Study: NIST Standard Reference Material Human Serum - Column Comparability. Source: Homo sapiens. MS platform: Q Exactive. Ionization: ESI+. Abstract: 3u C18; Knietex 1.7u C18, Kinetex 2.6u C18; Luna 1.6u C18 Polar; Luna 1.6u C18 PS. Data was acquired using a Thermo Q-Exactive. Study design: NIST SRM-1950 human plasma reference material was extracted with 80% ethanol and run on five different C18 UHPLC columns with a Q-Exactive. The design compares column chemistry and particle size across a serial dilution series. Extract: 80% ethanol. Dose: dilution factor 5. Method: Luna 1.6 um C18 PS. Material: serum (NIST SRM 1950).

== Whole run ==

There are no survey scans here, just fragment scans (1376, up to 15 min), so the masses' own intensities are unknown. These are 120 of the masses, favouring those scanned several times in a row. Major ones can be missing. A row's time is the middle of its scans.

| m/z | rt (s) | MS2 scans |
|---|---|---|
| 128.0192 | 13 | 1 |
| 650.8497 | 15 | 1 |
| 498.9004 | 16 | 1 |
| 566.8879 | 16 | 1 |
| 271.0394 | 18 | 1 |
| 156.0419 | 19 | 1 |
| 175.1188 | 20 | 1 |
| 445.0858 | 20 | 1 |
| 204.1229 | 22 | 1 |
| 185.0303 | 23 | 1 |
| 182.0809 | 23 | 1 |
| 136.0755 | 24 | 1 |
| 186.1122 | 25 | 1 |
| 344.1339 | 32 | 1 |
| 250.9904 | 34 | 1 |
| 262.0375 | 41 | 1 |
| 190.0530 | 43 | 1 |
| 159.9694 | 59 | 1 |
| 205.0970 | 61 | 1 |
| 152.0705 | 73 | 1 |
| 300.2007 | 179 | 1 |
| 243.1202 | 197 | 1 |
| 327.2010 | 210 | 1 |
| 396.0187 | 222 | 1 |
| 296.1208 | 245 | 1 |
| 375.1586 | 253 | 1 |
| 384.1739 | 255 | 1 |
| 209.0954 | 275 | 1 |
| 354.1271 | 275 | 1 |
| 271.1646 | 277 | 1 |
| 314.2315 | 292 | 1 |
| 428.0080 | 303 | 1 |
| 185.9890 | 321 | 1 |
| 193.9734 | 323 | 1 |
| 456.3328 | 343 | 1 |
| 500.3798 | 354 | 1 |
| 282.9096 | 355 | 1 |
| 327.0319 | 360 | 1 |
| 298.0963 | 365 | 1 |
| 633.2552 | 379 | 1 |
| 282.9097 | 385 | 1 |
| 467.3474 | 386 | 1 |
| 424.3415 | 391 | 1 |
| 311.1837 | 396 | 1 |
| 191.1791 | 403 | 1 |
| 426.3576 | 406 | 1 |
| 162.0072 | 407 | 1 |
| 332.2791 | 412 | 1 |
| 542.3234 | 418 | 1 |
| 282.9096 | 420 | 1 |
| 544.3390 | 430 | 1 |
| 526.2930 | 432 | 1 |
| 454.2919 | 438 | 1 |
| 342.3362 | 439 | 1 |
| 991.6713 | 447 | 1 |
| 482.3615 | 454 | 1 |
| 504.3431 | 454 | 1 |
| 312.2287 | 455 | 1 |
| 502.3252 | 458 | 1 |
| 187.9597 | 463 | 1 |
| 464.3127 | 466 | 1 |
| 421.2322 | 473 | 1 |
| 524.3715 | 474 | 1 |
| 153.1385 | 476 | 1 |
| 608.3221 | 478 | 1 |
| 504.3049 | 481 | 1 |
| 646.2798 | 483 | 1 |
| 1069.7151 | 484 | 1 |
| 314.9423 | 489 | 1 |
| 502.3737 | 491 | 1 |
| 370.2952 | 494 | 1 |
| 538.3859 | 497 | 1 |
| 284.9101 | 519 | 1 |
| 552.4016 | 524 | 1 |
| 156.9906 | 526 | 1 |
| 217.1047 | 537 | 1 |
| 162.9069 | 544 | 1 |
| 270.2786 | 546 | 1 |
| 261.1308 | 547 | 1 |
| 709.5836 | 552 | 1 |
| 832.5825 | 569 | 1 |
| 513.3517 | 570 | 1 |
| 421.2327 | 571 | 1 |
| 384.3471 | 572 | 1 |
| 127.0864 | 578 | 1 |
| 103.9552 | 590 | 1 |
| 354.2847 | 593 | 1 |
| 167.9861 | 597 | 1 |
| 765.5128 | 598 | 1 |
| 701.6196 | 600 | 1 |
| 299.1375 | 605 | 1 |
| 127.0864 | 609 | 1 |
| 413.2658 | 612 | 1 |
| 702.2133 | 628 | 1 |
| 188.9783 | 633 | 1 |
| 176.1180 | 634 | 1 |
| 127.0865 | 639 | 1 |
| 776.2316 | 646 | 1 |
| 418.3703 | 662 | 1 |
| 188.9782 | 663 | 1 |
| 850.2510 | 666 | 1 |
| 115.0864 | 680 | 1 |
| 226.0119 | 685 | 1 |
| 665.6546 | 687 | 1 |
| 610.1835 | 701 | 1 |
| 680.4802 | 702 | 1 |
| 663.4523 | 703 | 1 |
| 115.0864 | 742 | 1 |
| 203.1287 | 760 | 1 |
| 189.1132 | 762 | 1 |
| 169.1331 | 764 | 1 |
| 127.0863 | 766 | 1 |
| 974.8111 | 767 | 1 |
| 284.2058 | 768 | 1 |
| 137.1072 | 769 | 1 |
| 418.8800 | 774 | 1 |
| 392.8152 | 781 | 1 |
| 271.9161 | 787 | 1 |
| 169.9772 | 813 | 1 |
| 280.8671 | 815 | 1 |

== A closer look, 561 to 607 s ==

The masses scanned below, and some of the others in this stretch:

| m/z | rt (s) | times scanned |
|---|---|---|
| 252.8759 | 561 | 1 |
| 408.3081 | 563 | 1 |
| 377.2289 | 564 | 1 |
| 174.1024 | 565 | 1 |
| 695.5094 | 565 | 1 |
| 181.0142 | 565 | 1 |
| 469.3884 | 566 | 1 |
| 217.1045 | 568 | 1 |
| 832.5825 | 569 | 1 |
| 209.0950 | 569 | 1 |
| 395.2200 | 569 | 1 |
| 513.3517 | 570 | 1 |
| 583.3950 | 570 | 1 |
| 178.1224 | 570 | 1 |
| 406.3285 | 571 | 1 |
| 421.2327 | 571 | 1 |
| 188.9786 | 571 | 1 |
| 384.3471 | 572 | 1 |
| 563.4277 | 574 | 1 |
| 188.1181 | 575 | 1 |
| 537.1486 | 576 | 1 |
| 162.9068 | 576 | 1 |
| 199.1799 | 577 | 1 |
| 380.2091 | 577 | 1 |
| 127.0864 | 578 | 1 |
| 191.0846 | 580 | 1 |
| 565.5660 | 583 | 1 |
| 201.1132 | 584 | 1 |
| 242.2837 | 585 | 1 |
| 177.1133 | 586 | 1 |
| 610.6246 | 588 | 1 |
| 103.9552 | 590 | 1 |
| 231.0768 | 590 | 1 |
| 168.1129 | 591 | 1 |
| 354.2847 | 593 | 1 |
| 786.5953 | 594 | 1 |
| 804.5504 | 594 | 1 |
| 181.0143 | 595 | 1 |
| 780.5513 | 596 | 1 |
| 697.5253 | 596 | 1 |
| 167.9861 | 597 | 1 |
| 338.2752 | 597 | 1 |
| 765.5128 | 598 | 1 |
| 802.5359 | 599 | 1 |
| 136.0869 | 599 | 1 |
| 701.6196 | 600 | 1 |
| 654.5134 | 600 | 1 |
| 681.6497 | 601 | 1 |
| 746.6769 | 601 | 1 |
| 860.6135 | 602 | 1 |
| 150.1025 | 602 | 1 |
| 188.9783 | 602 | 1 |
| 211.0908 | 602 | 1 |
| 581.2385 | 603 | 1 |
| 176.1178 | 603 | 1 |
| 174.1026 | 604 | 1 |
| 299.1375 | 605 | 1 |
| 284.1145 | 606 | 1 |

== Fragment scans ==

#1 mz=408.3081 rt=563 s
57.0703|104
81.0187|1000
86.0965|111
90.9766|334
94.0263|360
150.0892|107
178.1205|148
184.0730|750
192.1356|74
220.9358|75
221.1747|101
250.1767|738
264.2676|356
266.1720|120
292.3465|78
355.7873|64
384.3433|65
Unknown.

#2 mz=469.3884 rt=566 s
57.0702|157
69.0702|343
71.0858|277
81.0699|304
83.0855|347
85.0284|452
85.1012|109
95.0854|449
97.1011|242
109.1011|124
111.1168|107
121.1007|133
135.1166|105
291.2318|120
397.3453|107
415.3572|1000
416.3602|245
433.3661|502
Formula candidates: C28H53O5+ 0.87. The first would be C28H52O5 as [M+H]+. Under C28H53O5+: assigned product ions: 433.3661 C28H49O3+, 415.3572 C28H47O2+, 397.3453 C28H45O+, 135.1166 C10H15+, 121.1007 C9H13+, 111.1168 C8H15+, 109.1011 C8H13+, 97.1011 C7H13+, 95.0854 C7H11+, 85.1012 C6H13+, 85.0284 C4H5O2+, 83.0855 C6H11+, 81.0699 C6H9+, 71.0858 C5H11+, 69.0702 C5H9+, 57.0702 C4H9+. Losses from the precursor: 2 H2O to 433.3661, 3 H2O to 415.3572.

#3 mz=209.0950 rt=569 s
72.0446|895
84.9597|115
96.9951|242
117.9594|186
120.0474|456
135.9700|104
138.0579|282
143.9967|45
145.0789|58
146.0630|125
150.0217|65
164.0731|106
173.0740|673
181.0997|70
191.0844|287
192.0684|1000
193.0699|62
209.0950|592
Ion formula probably C7H17N2O3S+. This spectrum alone may not be enough to confirm it.
Peak assignments: 72.0446 C3H6NO+; 96.9951 CH5O3S+; 120.0474 C4H10NOS+ loss of C3H7NO2; 138.0579 C4H12NO2S+ loss of C3H5NO; 145.0789 C6H13N2S+ loss of CH2O2 + H2O; 146.0630 C6H12NOS+ loss of CH5NO2; 150.0217 C4H8NO3S+ loss of C3H9N; 164.0731 C6H14NO2S+ loss of CH3NO; 173.0740 C7H13N2OS+ loss of 2 H2O; 181.0997 C6H17N2O2S+ loss of CO; 191.0844 C7H15N2O2S+ loss of H2O; 192.0684 C7H14NO3S+ loss of NH3; 209.0950 precursor

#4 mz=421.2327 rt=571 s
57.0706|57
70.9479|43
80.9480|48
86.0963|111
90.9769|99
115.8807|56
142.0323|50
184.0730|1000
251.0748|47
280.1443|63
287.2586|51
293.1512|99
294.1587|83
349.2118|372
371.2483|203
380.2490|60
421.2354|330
Formula candidates: C22H33N2O6+ 0.15.

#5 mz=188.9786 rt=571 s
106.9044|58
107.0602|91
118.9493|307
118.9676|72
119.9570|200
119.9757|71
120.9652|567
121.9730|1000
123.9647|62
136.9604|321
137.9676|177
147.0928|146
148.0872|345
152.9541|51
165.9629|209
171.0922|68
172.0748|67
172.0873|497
Reads as inorganic or metal-containing ion.

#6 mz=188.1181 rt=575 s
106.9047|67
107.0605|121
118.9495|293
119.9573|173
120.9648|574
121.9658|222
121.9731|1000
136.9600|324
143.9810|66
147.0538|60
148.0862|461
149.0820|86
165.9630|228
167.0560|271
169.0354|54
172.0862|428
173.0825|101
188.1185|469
Ion formula probably C11H14N3+. This spectrum alone may not be enough to confirm it. Some main peaks are unassigned, so the spectrum may be mixed.

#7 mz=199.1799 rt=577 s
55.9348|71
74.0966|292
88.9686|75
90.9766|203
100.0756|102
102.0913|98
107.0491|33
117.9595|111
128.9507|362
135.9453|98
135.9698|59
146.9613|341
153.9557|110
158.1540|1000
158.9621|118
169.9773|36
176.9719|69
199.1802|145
Ion formula probably C11H23N2O+.
Peak assignments: 74.0966 C4H12N+; 100.0756 C5H10NO+ loss of C6H13N; 102.0913 C5H12NO+ loss of C6H11N; 158.1540 C9H20NO+ loss of C2H3N; 199.1802 precursor

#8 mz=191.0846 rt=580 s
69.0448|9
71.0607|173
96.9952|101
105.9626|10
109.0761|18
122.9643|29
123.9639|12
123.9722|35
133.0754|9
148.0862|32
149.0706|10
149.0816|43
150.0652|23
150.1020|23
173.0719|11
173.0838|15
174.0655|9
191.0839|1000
Not annotated.

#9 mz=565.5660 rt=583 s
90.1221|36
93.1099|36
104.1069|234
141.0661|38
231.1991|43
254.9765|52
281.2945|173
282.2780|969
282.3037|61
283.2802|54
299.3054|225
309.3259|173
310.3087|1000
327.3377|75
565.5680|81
Likely N-[2-(hexadecanoylamino)ethyl]octadecanamide, CCCCCCCCCCCCCCCCCC(=O)NCCNC(=O)CCCCCCCCCCCCCCC or a close isomer (C36H72N2O2, [M+H]+).
Peak assignments: 104.1069 C5H14NO+; 281.2945 C18H37N2+; 282.2780 C18H36NO+; 299.3054 C18H39N2O+; 309.3259 C20H41N2+; 310.3087 C20H40NO+; 327.3377 C20H43N2O+; 565.5680 precursor

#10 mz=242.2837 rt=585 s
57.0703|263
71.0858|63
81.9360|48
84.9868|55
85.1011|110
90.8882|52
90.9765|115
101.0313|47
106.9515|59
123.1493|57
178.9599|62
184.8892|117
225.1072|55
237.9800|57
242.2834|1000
Composition C16H36N+; not identified further.

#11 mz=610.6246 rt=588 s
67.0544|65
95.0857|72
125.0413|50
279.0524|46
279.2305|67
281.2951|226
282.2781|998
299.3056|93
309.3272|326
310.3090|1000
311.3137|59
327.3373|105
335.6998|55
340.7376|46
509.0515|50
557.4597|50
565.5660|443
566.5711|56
Formula candidates: C38H80N3O2+ 0.45. Losses from the precursor: C2H7N to 565.5660.

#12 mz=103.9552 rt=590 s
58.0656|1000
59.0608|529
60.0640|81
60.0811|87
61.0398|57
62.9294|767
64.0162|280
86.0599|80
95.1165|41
Unknown.

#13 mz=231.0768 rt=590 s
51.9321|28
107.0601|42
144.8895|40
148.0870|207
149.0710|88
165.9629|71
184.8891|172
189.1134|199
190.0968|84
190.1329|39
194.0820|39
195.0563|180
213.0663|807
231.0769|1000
Formula candidates: C12H11N2O3+ 0.67; C10H16O4P+ 0.09. The first would be C12H10N2O3 as [M+H]+. Under C12H11N2O3+: fragments: 213.0663 C12H9N2O2+, 149.0710 C8H9N2O+, 107.0601 C6H7N2+. Losses from the precursor: H2O to 213.0663, 2 H2O to 195.0563.

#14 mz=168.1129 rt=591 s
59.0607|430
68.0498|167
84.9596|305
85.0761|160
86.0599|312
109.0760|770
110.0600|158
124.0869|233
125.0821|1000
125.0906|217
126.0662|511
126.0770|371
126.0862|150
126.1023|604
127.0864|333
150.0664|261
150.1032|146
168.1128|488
Composition C8H14N3O+; not identified further.
Peak assignments: 59.0607 C2H7N2+; 68.0498 C4H6N+; 85.0761 C4H9N2+ loss of C4H5NO; 86.0599 C4H8NO+ loss of C4H6N2; 109.0760 C6H9N2+ loss of C2H5NO; 110.0600 C6H8NO+ loss of C2H6N2; 124.0869 C6H10N3+ loss of C2H4O; 126.0662 C5H8N3O+ loss of C3H6; 126.1023 C6H12N3+ loss of C2H2O; 127.0864 C6H11N2O+ loss of C2H3N; 150.1032 C8H12N3+ loss of H2O; 168.1128 precursor

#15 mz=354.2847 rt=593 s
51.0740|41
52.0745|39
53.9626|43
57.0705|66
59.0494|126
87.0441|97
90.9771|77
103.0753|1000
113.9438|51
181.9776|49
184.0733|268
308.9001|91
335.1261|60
Likely formula C17H36O6 ([M+NH4]+, ion C17H40NO6+). Likely class: Organooxygen compounds.
Structure candidates for C17H36O6 [M+NH4]+, most likely first: CCCCCCOCCOCCOCCOCCOCCOC (0.15); not listed (0.85)
Peak assignments: 57.0705 C4H9+; 59.0494 C3H7O+; 87.0441 C4H7O2+; 103.0753 C5H11O2+

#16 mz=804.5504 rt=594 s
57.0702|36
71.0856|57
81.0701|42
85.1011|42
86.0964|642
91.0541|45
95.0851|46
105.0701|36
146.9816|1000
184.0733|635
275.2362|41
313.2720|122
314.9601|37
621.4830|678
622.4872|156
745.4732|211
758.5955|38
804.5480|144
Likely formula C44H80NO8P ([M+Na]+, ion C44H80NNaO8P+). Likely class: Glycerophospholipids.
Peak assignments: 71.0856 C5H11+; 81.0701 C6H9+; 85.1011 C6H13+; 86.0964 C5H12N+; 91.0541 C7H7+; 95.0851 C7H11+; 146.9816 C2H5NaO4P+; 275.2362 C19H31O+; 313.2720 C19H37O3+; 804.5480 precursor

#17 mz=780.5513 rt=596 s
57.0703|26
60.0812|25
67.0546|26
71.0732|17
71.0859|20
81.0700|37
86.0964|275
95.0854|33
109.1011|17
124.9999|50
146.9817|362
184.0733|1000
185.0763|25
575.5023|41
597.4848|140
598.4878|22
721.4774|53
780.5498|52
A weak lead: PC 36:5, C44H78NO8P, [M+H]+.
Peak assignments: 86.0964 C5H12N+; 124.9999 C2H6O4P+; 184.0733 C5H15NO4P+; 575.5023 C37H67O4+; 721.4774 C41H70O8P+ loss of C3H9N; 780.5498 precursor

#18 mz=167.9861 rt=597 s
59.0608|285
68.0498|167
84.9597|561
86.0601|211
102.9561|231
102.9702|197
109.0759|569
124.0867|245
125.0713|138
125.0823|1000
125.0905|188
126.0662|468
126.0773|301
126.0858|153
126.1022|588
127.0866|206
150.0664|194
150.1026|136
Unknown.

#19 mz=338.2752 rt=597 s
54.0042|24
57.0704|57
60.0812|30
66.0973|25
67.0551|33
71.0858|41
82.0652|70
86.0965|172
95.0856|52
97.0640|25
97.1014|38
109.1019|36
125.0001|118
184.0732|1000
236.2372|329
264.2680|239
Unknown.

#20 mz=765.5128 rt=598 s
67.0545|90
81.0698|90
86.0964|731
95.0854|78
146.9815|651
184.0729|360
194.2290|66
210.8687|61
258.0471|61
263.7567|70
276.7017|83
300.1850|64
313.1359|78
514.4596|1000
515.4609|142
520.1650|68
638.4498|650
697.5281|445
No confident match or formula.

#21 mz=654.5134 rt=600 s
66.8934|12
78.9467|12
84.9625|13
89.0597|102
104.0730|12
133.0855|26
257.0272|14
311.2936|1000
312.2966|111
Likely CCCCCCCCCCCCCCCCCC(=O)OCCOCCOCCOCCOCCOCCOCCOCCO or a close isomer (C34H68O10, [M+NH4]+). Likely class: Fatty Acyls.
Peak assignments: 311.2936 C20H39O2+

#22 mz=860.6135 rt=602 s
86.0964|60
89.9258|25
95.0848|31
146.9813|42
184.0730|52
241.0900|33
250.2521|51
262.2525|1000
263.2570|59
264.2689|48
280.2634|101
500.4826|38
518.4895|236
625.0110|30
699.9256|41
A weak lead: Hex2Cer 34:2;O2, C46H85NO13, [M+H]+.
Peak assignments: 86.0964 C5H12N+; 250.2521 C17H32N+; 262.2525 C18H32N+; 264.2689 C18H34N+; 280.2634 C18H34NO+

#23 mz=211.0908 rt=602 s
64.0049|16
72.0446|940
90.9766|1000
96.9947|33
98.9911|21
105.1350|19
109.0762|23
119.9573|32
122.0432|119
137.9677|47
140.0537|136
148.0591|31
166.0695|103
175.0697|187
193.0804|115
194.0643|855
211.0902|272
Losses from the precursor: NH3 to 194.0643, H2O to 193.0804, 2 H2O to 175.0697, CH3NO to 166.0695.

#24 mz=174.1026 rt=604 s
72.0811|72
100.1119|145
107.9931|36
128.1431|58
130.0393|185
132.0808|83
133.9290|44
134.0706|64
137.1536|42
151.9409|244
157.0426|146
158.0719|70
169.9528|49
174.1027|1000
Ion formula probably C10H12N3+. This ion alone may not settle the call.

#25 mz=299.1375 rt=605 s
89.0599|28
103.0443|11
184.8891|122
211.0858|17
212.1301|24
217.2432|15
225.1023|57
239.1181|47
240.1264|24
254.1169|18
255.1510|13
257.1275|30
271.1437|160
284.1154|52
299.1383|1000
Losses from the precursor: CO to 271.1437, C2H2O to 257.1275, CH3NO to 254.1169.

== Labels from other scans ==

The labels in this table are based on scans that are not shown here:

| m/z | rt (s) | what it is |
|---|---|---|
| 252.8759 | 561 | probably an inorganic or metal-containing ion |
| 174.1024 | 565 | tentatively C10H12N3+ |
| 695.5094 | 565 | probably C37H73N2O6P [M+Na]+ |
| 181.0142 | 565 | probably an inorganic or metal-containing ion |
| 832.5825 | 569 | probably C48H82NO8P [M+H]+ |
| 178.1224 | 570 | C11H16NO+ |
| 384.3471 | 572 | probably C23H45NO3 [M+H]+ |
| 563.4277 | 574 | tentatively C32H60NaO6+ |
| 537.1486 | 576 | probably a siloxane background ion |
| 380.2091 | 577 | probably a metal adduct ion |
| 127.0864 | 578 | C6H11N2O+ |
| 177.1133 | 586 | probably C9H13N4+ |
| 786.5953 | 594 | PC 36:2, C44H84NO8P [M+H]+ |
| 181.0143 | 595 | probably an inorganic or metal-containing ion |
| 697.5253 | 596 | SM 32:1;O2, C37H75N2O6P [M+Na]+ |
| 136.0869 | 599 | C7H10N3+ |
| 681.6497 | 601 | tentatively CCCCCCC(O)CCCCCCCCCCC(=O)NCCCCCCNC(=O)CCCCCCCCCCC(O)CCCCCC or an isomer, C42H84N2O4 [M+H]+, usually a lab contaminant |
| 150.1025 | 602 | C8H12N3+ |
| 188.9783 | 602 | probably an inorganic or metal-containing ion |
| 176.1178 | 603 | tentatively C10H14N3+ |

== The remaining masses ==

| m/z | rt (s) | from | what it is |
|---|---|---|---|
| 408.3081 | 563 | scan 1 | unknown |
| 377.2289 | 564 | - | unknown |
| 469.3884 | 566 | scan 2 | unknown |
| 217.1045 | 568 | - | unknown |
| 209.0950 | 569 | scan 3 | tentatively C7H17N2O3S+ |
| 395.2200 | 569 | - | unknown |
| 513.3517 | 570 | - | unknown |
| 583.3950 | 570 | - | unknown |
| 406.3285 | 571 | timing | probably [M+Na]+ of the molecule that gives 384.3471 (C23H45NO3) |
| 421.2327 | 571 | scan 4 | unknown |
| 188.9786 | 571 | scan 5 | probably an inorganic or metal-containing ion |
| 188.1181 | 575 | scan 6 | tentatively C11H14N3+ (the spectrum may be mixed) |
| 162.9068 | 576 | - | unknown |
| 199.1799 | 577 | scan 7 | tentatively C11H23N2O+ |
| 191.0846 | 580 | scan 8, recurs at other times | unknown (perhaps background, or a peak's tail) |
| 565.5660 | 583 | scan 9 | likely N-[2-(hexadecanoylamino)ethyl]octadecanamide or an isomer, C36H72N2O2 [M+H]+, usually a lab contaminant |
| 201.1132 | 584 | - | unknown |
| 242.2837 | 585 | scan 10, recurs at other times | probably C16H36N+ (perhaps background, or a peak's tail) |
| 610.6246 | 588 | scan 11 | unknown |
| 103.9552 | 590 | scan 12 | unknown |
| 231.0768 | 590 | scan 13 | unknown |
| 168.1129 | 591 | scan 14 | C8H14N3O+ |
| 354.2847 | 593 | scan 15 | probably C17H36O6 [M+NH4]+ |
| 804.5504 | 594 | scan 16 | probably C44H80NO8P [M+Na]+ |
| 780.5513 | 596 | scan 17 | tentatively PC 36:5, C44H78NO8P [M+H]+ |
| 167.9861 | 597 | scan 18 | unknown |
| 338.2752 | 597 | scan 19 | unknown |
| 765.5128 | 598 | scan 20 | unknown |
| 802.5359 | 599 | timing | probably [M+Na]+ of the molecule that gives 780.5513 (tentatively PC 36:5) |
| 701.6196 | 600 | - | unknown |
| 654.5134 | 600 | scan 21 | likely CCCCCCCCCCCCCCCCCC(=O)OCCOCCOCCOCCOCCOCCOCCOCCO or an isomer, C34H68O10 [M+NH4]+, usually a lab contaminant |
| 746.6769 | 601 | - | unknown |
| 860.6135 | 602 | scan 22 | tentatively Hex2Cer 34:2;O2, C46H85NO13 [M+H]+ |
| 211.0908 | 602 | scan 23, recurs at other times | unknown (perhaps background, or a peak's tail) |
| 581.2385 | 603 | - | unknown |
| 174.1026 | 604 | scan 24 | tentatively C10H12N3+ |
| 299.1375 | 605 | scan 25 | unknown |
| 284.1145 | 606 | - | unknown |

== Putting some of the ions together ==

- At 572 s, 2 masses probably come from one molecule, C23H45NO3: 384.3471 [M+H]+ and 406.3285 [M+Na]+.
- At 596 s, 2 masses probably come from one molecule, tentatively PC 36:5 (C44H78NO8P): 780.5513 [M+H]+ and 802.5359 [M+Na]+.